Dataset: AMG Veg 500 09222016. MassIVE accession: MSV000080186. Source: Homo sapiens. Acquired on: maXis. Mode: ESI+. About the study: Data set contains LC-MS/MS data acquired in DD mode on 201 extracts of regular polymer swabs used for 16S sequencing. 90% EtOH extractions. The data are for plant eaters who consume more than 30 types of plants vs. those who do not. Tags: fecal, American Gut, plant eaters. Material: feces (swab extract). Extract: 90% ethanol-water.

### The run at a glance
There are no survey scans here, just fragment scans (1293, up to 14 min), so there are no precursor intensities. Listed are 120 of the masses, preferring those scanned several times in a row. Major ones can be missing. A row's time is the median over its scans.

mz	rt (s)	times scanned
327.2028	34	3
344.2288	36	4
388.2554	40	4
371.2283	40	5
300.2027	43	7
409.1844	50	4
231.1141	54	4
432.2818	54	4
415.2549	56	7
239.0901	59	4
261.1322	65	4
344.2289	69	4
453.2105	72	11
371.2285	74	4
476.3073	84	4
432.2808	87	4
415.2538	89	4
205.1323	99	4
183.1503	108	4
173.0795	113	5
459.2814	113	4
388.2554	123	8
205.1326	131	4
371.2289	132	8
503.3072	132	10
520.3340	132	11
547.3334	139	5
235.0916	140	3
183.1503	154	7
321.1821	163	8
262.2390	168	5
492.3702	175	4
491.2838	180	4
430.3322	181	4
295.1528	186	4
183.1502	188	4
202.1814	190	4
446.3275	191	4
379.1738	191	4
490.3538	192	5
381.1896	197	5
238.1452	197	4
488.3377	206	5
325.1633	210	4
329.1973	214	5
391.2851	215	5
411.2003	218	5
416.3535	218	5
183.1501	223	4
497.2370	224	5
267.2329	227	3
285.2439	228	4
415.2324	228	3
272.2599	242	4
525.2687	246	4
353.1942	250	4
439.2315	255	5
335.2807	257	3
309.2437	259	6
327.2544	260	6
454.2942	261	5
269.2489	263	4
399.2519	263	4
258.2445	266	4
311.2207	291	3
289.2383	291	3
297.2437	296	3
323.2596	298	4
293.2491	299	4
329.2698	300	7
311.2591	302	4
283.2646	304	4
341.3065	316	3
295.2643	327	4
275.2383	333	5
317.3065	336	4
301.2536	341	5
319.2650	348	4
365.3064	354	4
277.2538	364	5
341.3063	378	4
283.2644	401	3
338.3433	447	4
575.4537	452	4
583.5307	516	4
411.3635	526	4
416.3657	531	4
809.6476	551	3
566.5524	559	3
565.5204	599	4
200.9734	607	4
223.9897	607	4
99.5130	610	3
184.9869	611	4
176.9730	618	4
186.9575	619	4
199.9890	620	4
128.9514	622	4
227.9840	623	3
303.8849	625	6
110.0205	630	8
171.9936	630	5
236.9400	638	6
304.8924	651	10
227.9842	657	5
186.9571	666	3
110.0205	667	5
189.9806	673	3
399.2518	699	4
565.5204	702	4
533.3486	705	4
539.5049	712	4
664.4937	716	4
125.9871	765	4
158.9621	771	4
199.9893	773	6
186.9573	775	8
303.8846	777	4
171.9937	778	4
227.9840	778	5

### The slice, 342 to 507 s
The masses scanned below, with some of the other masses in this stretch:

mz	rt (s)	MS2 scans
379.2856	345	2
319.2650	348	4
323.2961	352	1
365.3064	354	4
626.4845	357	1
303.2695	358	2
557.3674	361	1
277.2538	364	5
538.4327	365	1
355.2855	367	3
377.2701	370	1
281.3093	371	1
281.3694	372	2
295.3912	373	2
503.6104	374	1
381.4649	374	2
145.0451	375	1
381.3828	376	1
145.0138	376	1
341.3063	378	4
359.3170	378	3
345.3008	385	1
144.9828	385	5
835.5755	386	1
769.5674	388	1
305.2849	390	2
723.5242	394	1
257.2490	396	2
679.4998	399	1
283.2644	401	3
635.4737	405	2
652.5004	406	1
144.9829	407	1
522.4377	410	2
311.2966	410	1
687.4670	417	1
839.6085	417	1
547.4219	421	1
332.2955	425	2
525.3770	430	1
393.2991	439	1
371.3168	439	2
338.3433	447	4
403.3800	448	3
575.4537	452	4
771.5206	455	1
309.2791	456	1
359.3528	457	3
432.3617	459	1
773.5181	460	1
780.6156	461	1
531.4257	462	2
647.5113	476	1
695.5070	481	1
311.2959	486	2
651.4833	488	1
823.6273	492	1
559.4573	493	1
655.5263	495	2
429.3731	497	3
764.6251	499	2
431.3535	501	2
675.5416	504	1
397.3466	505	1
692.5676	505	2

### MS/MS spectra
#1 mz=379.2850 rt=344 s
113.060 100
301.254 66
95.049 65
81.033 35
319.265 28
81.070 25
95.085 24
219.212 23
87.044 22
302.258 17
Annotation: Tentatively Persenone A, CCCCCC=CCC=CCCCCCC=CC(=O)CC(O)COC(C)=O or a related isomer (C23H38O4, [M+H]+).
Peak assignments:
319.265 C21H35O2+ (C2H4O2 lost)
301.254 C21H33O+ (C2H6O3 lost)
113.060 C6H9O2+
95.085 C7H11+
95.049 C6H7O+
87.044 C4H7O2+
81.070 C6H9+
81.033 C5H5O+

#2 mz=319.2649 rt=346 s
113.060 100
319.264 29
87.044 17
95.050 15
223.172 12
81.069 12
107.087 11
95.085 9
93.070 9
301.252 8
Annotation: Ion formula C21H35O2+; adduct and structure open.
Peak assignments:
319.264 C21H35O2+ precursor
301.252 C21H33O+ (H2O lost)
113.060 C6H9O2+
95.085 C7H11+
95.050 C6H7O+
93.070 C7H9+
87.044 C4H7O2+
81.069 C6H9+

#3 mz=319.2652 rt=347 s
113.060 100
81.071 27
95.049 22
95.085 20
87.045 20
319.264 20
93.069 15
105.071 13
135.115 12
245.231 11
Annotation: Ion formula C21H35O2+; adduct and structure open.
Peak assignments:
319.264 C21H35O2+ precursor
113.060 C6H9O2+
95.085 C7H11+
95.049 C6H7O+
93.069 C7H9+
87.045 C4H7O2+
81.071 C6H9+

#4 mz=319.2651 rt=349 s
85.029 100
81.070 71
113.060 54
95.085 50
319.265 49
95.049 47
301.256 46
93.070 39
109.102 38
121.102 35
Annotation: Ion formula C21H35O2+; adduct and structure open.
Peak assignments:
319.265 C21H35O2+ precursor
121.102 C9H13+
113.060 C6H9O2+
109.102 C8H13+
95.085 C7H11+
95.049 C6H7O+
93.070 C7H9+
85.029 C4H5O2+
81.070 C6H9+

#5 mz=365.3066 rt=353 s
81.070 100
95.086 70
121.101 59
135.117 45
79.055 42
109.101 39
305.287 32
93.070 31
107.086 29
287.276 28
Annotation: Ion formula C23H41O3+; adduct and structure open.
Peak assignments:
135.117 C10H15+
121.101 C9H13+
109.101 C8H13+
107.086 C8H11+
95.086 C7H11+
93.070 C7H9+
81.070 C6H9+
79.055 C6H7+

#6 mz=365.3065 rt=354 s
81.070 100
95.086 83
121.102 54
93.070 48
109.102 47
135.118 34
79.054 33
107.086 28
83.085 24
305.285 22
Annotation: Ion formula C23H41O3+; adduct and structure open.
Peak assignments:
305.285 C21H37O+ (C2H4O2 lost)
121.102 C9H13+
109.102 C8H13+
107.086 C8H11+
95.086 C7H11+
93.070 C7H9+
83.085 C6H11+
81.070 C6H9+
79.054 C6H7+

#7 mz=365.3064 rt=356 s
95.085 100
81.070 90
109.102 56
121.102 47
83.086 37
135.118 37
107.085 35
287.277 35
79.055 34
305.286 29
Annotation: Ion formula C23H41O3+; adduct and structure open.
Peak assignments:
305.286 C21H37O+ (C2H4O2 lost)
135.118 C10H15+
121.102 C9H13+
109.102 C8H13+
95.085 C7H11+
83.086 C6H11+
81.070 C6H9+
79.055 C6H7+

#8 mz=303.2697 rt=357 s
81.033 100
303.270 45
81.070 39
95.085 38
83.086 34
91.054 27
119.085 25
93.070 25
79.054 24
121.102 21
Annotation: Ion formula C21H35O+; adduct and structure open.
Possible structures for C21H34O [M+H]+ (probability):
2-[(8Z,11Z)-heptadeca-8,11-dienyl]furan, CCCCCC=CCC=CCCCCCCCc1ccco1, p=0.11
something else, p=0.89
Peak assignments:
303.270 C21H35O+ precursor
121.102 C9H13+
119.085 C9H11+
95.085 C7H11+
93.070 C7H9+
91.054 C7H7+
83.086 C6H11+
81.070 C6H9+
81.033 C5H5O+
79.054 C6H7+

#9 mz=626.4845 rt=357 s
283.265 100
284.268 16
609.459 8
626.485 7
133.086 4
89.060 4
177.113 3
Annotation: Tentatively CCCCCCCCCCCCCCCC(=O)OCCOCCOCCOCCOCCOCCOCCOCCO or a related isomer (C32H64O10, [M+NH4]+). Likely class: Fatty Acyls.
Peak assignments:
626.485 C32H68NO10+ precursor
609.459 C32H65O10+ (NH3 lost)
283.265 C18H35O2+
133.086 C6H13O3+

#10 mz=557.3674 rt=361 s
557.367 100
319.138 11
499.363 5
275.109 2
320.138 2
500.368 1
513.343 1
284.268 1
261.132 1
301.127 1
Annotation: [M+Na]+ of C28H54O9; probably CCCCCCCCCCCCCCCC(=O)OCCOCCOCCOCCOCCOCC(=O)O or a near isomer. Likely class: Carboxylic acids and derivatives.
Peak assignments:
557.367 C28H54NaO9+ precursor
319.138 C12H24NaO8+
301.127 C12H22NaO7+
261.132 C10H22NaO6+

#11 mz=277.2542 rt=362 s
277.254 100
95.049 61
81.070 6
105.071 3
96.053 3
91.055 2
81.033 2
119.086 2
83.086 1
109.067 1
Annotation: Ion formula C19H33O+; adduct and structure open.
Possible structures for C19H32O [M+H]+ (probability):
2-pentadec-14-enylfuran, C=CCCCCCCCCCCCCCc1ccco1, p=0.11
something else, p=0.89
Peak assignments:
277.254 C19H33O+ precursor
105.071 C8H9+
95.049 C6H7O+
91.055 C7H7+
81.070 C6H9+

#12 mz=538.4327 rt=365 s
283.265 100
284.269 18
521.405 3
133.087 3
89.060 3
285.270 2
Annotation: [M+NH4]+ of C28H56O8; probably CCCCCCCCCCCCCCCC(=O)OCCOCCOCCOCCOCCOCCO or a near isomer. Likely class: Fatty Acyls.
Peak assignments:
283.265 C18H35O2+

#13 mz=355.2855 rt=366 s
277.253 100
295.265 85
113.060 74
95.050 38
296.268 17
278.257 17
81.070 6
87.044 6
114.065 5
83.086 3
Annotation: Ion C21H39O4+, likely [M+H]+ of C21H38O4; structure open.
Possible structures for C21H38O4 [M+H]+ (probability):
Persenone B, CCCCCCCCCCCCCC=CC(=O)CC(O)COC(C)=O, p=0.45
C=CCCCCCCCC(O)C1CC(OC(C)=O)C(CCCCC)O1, p=0.03
something else, p=0.52
Peak assignments:
295.265 C19H35O2+ (C2H4O2 lost)
277.253 C19H33O+ (C2H6O3 lost)
113.060 C6H9O2+
95.050 C6H7O+
87.044 C4H7O2+
81.070 C6H9+

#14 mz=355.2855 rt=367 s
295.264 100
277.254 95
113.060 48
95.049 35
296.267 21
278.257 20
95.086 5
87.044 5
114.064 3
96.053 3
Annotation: Ion C21H39O4+, likely [M+H]+ of C21H38O4; structure open.
Possible structures for C21H38O4 [M+H]+ (probability):
Persenone B, CCCCCCCCCCCCCC=CC(=O)CC(O)COC(C)=O, p=0.45
C=CCCCCCCCC(O)C1CC(OC(C)=O)C(CCCCC)O1, p=0.03
something else, p=0.52
Peak assignments:
295.264 C19H35O2+ (C2H4O2 lost)
277.254 C19H33O+ (C2H6O3 lost)
113.060 C6H9O2+
95.086 C7H11+
95.049 C6H7O+
87.044 C4H7O2+

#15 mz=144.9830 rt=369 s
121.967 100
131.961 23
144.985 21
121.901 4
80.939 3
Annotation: Likely inorganic or metal-containing ion.

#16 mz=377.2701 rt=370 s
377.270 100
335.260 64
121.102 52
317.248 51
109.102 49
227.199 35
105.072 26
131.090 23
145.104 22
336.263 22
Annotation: Ion formula C23H37O4+; adduct and structure open.

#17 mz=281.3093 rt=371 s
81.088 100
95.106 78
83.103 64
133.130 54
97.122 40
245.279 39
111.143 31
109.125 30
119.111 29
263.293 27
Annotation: No annotation.

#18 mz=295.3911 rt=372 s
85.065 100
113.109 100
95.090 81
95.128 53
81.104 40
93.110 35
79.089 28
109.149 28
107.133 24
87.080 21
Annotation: Small ions: 85.065 C5H9O+.

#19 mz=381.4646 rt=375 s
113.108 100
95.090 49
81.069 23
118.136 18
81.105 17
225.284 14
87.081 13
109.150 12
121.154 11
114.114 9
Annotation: Small ions: 113.108 C6H13N2+, 87.081 C5H11O+.

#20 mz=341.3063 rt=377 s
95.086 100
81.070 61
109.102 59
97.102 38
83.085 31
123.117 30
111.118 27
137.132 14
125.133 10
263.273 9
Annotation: Ion formula C21H41O3+; adduct and structure open.
Peak assignments:
263.273 C19H35+ (C2H6O3 lost)
137.132 C10H17+
125.133 C9H17+
123.117 C9H15+
111.118 C8H15+
109.102 C8H13+
97.102 C7H13+
95.086 C7H11+
83.085 C6H11+
81.070 C6H9+

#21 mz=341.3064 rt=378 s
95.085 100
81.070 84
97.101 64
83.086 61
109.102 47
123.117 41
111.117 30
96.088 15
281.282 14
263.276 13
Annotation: Ion formula C21H41O3+; adduct and structure open.
Peak assignments:
123.117 C9H15+
111.117 C8H15+
109.102 C8H13+
97.101 C7H13+
95.085 C7H11+
83.086 C6H11+
81.070 C6H9+

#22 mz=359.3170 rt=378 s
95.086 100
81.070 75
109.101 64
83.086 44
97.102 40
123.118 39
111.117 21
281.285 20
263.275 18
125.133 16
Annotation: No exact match. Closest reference: 2,4-dihydroxyheptadecyl acetate, CCCCCCCCCCCCCC(O)CC(O)COC(C)=O ([M+H]+ 331.2843), shifted by +28.0313 (+C2H4). (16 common, 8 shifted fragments) So [M+H]+ of C21H42O4. Suggests C2H4 more (chain two carbons longer, or two methyls). The scaffold is a hypothesis.
Peak assignments:
281.285 C19H37O+ (C2H6O3 lost)
263.275 C19H35+
125.133 C9H17+
123.118 C9H15+
111.117 C8H15+
109.101 C8H13+
97.102 C7H13+
95.086 C7H11+
83.086 C6H11+
81.070 C6H9+

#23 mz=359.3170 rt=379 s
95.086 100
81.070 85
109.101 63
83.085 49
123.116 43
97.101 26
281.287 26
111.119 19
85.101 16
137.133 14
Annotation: Ion C21H43O4+, likely [M+H]+ of C21H42O4; structure open. Likely class: Fatty Acyls.
Possible structures for C21H42O4 [M+H]+ (probability):
CCCCCCCCCCCCCCCC(O)CC(O)COC(C)=O (in silico), p=0.15
something else, p=0.85
Peak assignments:
137.133 C10H17+
109.101 C8H13+
97.101 C7H13+
95.086 C7H11+
85.101 C6H13+
83.085 C6H11+
81.070 C6H9+

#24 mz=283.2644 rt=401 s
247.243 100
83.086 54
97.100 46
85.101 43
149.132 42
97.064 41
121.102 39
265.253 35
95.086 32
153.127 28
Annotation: Ion formula C18H35O2+; adduct and structure open.
Peak assignments:
265.253 C18H33O+ (H2O lost)
247.243 C18H31+ (2 H2O lost)
153.127 C10H17O+
149.132 C11H17+
121.102 C9H13+
97.064 C6H9O+
95.086 C7H11+
85.101 C6H13+
83.086 C6H11+

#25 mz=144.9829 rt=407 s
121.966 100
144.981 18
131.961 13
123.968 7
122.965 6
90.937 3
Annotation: Likely inorganic or metal-containing ion.

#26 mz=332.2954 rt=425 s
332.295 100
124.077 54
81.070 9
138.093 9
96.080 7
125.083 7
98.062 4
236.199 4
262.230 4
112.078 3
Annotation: Ion formula C22H38NO+; adduct and structure open.
Peak assignments:
332.295 C22H38NO+ precursor
138.093 C8H12NO+
124.077 C7H10NO+
81.070 C6H9+

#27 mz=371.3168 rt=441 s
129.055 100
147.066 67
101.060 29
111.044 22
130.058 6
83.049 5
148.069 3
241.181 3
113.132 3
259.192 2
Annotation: Di(2-ethylhexyl) adipate, C22H42O4, [M+H]+, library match (level 2). SMILES CCCCC(CC)COC(=O)CCCCC(=O)OCC(CC)CCCC. Class: Fatty Acyls.
Peak assignments:
259.192 C14H27O4+ from *OC(=O)CCCCC(=O)OCC(CC)CCCC
241.181 C14H25O3+ from *C(=O)CCCCC(=O)OCC(CC)CCCC
147.066 C6H11O4+
129.055 C6H9O3+
111.044 C6H7O2+
101.060 C5H9O2+

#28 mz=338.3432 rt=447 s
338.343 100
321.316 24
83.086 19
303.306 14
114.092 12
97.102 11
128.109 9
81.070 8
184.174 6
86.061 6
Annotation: Ion C22H44NO+, likely [M+H]+ of C22H43NO; structure open. Likely class: Fatty Acyls.
Peak assignments:
338.343 C22H44NO+ precursor
321.316 C22H41O+ (NH3 lost)
303.306 C22H39+ (H2O + NH3 lost)
114.092 C6H12NO+
97.102 C7H13+
86.061 C4H8NO+
83.086 C6H11+
81.070 C6H9+

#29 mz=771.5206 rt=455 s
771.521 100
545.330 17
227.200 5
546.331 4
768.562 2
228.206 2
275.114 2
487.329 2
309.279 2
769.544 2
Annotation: Best ion formula, uncertain: C40H76NaO12+.
Peak assignments:
771.521 C40H76NaO12+ precursor
545.330 C26H50NaO10+
487.329 C26H47O8+
309.279 C20H37O2+
275.114 C12H19O7+

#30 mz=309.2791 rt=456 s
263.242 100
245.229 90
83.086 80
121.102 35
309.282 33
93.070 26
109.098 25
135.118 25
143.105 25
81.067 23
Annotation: Ion formula C20H37O2+; adduct and structure open.

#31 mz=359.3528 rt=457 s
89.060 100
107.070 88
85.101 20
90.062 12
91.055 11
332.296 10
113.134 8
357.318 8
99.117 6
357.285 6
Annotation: Ion C22H47O3+, likely [M+H]+ of C22H46O3; structure open.
Possible structures for C22H46O3 [M+H]+ (probability):
2-(2-octadecoxyethoxy)ethanol, CCCCCCCCCCCCCCCCCCOCCOCCO, p=0.42
2-[2-(16-methylheptadecoxy)ethoxy]ethanol, CC(C)CCCCCCCCCCCCCCCOCCOCCO, p=0.06
something else, p=0.52
Peak assignments:
107.070 C4H11O3+
99.117 C7H15+
85.101 C6H13+

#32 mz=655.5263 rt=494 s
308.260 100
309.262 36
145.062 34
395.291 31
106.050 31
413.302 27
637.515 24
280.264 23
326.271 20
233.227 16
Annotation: Ion C37H71N2O7+, likely [M+H]+ of C37H70N2O7; structure open. Likely class: Carboxylic acids and derivatives.
Possible structures for C37H70N2O7 [M+H]+ (probability):
CC(C)CCCCCCCCCCCC(=O)OC(CCCCCCCCCCCC(C)C)CC(=O)NCC(=O)NC(CO)C(=O)O, p=0.45
NAGlySer 15:0/17:0, CCCCCCCCCCCCCCC(=O)OC(CCCCCCCC)CCCCCCCC(=O)NCC(=O)NC(CO)C(=O)O, p=0.07
something else, p=0.48
Peak assignments:
637.515 C37H69N2O6+ (H2O lost)
413.302 C22H41N2O5+
395.291 C22H39N2O4+
326.271 C19H36NO3+
308.260 C19H34NO2+
280.264 C18H34NO+
233.227 C17H29+
145.062 C5H9N2O3+
106.050 C3H8NO3+

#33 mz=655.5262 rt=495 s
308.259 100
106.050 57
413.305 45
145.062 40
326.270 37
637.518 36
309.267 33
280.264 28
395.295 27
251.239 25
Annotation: Ion C37H71N2O7+, likely [M+H]+ of C37H70N2O7; structure open. Likely class: Carboxylic acids and derivatives.
Peak assignments:
637.518 C37H69N2O6+ (H2O lost)
326.270 C19H36NO3+
308.259 C19H34NO2+
280.264 C18H34NO+
145.062 C5H9N2O3+
106.050 C3H8NO3+

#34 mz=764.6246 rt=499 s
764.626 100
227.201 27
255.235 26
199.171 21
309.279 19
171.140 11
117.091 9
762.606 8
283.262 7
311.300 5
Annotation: Small ions: 117.091 C6H13O2+.

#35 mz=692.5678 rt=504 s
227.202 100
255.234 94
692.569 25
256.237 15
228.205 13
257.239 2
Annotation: Ion C38H78NO9+, likely [M+NH4]+ of C38H74O9; structure open.
Possible structures for C38H74O9 [M+NH4]+ (probability):
CCCCCCCCCCCCCC(=O)OCCOCCOCCOCCOCCOCCOC(=O)CCCCCCCCCCC (in silico), p=0.22
something else, p=0.78
Peak assignments:
692.569 C38H78NO9+ precursor
255.234 C16H31O2+
227.202 C14H27O2+

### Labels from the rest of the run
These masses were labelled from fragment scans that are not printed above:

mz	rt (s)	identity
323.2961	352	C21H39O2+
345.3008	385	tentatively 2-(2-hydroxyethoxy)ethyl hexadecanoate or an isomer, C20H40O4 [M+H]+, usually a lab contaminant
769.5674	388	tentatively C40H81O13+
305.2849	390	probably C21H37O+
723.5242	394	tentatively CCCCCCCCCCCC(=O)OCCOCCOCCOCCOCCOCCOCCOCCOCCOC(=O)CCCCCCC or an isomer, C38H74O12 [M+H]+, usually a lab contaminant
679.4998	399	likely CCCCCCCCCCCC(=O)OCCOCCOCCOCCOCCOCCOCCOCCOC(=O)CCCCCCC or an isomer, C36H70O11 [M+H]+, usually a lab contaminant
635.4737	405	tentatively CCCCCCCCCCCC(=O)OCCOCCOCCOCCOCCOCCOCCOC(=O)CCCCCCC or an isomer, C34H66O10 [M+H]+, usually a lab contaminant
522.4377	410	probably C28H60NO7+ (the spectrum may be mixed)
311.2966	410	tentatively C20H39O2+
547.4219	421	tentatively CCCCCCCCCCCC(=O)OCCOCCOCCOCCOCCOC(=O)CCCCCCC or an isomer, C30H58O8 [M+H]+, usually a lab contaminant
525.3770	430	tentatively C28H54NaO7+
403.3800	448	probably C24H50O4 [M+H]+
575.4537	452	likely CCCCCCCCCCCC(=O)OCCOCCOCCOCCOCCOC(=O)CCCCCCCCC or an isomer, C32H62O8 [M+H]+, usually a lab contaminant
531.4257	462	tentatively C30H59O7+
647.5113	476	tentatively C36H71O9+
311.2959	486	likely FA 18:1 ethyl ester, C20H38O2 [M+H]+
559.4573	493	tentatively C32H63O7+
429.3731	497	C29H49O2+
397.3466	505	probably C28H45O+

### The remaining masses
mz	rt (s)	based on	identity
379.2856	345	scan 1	tentatively Persenone A or an isomer, C23H38O4 [M+H]+
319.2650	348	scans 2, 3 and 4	C21H35O2+
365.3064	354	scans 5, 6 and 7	C23H41O3+
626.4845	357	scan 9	tentatively CCCCCCCCCCCCCCCC(=O)OCCOCCOCCOCCOCCOCCOCCOCCO or an isomer, C32H64O10 [M+NH4]+, usually a lab contaminant
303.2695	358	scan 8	C21H35O+
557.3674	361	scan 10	likely CCCCCCCCCCCCCCCC(=O)OCCOCCOCCOCCOCCOCC(=O)O or an isomer, C28H54O9 [M+Na]+, usually a lab contaminant
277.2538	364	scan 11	C19H33O+
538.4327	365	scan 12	likely CCCCCCCCCCCCCCCC(=O)OCCOCCOCCOCCOCCOCCO or an isomer, C28H56O8 [M+NH4]+, usually a lab contaminant
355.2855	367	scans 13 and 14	probably C21H38O4 [M+H]+
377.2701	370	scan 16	probably C23H37O4+
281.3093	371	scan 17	unassigned
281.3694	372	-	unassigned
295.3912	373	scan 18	unassigned
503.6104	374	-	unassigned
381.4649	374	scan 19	unassigned
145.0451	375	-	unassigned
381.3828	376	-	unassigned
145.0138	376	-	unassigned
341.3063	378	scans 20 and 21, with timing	probably [M+H-H2O]+ of the molecule that gives 359.3170 (C21H42O4)
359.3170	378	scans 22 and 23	probably C21H42O4 [M+H]+
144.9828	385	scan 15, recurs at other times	probably an inorganic or metal-containing ion (perhaps background, or a peak's tail)
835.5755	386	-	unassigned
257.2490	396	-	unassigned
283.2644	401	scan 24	C18H35O2+
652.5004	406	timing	probably [M+NH4]+ of the molecule that gives 635.4737 (C34H66O10), usually a lab contaminant
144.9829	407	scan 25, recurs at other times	probably an inorganic or metal-containing ion (perhaps background, or a peak's tail)
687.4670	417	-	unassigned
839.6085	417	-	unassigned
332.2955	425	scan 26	C22H38NO+
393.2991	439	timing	probably [M+Na]+ of the molecule that gives 371.3168 (putatively Di(2-ethylhexyl) adipate), usually a lab contaminant
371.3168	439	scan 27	putatively Di(2-ethylhexyl) adipate, C22H42O4 [M+H]+, usually a lab contaminant
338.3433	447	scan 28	probably C22H43NO [M+H]+
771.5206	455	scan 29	tentatively C40H76NaO12+
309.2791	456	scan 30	probably C20H37O2+
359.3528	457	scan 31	probably C22H46O3 [M+H]+
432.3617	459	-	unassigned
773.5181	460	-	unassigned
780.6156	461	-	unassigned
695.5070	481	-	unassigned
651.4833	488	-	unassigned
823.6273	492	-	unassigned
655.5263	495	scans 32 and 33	probably C37H70N2O7 [M+H]+
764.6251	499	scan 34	unassigned
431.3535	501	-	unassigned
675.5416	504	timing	probably [M+H]+ of the molecule that gives 692.5676 (C38H74O9)
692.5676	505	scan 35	probably C38H74O9 [M+NH4]+

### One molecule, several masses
- At 378 s, 2 masses probably come from one molecule, C21H42O4: 359.3170 [M+H]+ and 341.3063 [M+H-H2O]+.
- At 405 s, 2 masses probably come from one molecule, tentatively CCCCCCCCCCCC(=O)OCCOCCOCCOCCOCCOCCOCCOC(=O)CCCCCCC or an isomer (C34H66O10), usually a lab contaminant: 635.4737 [M+H]+ and 652.5004 [M+NH4]+.
- At 439 s, 2 masses probably come from one molecule, putatively Di(2-ethylhexyl) adipate (C22H42O4), usually a lab contaminant: 371.3168 [M+H]+ and 393.2991 [M+Na]+.
- At 505 s, 2 masses probably come from one molecule, C38H74O9: 692.5676 [M+NH4]+ and 675.5416 [M+H]+.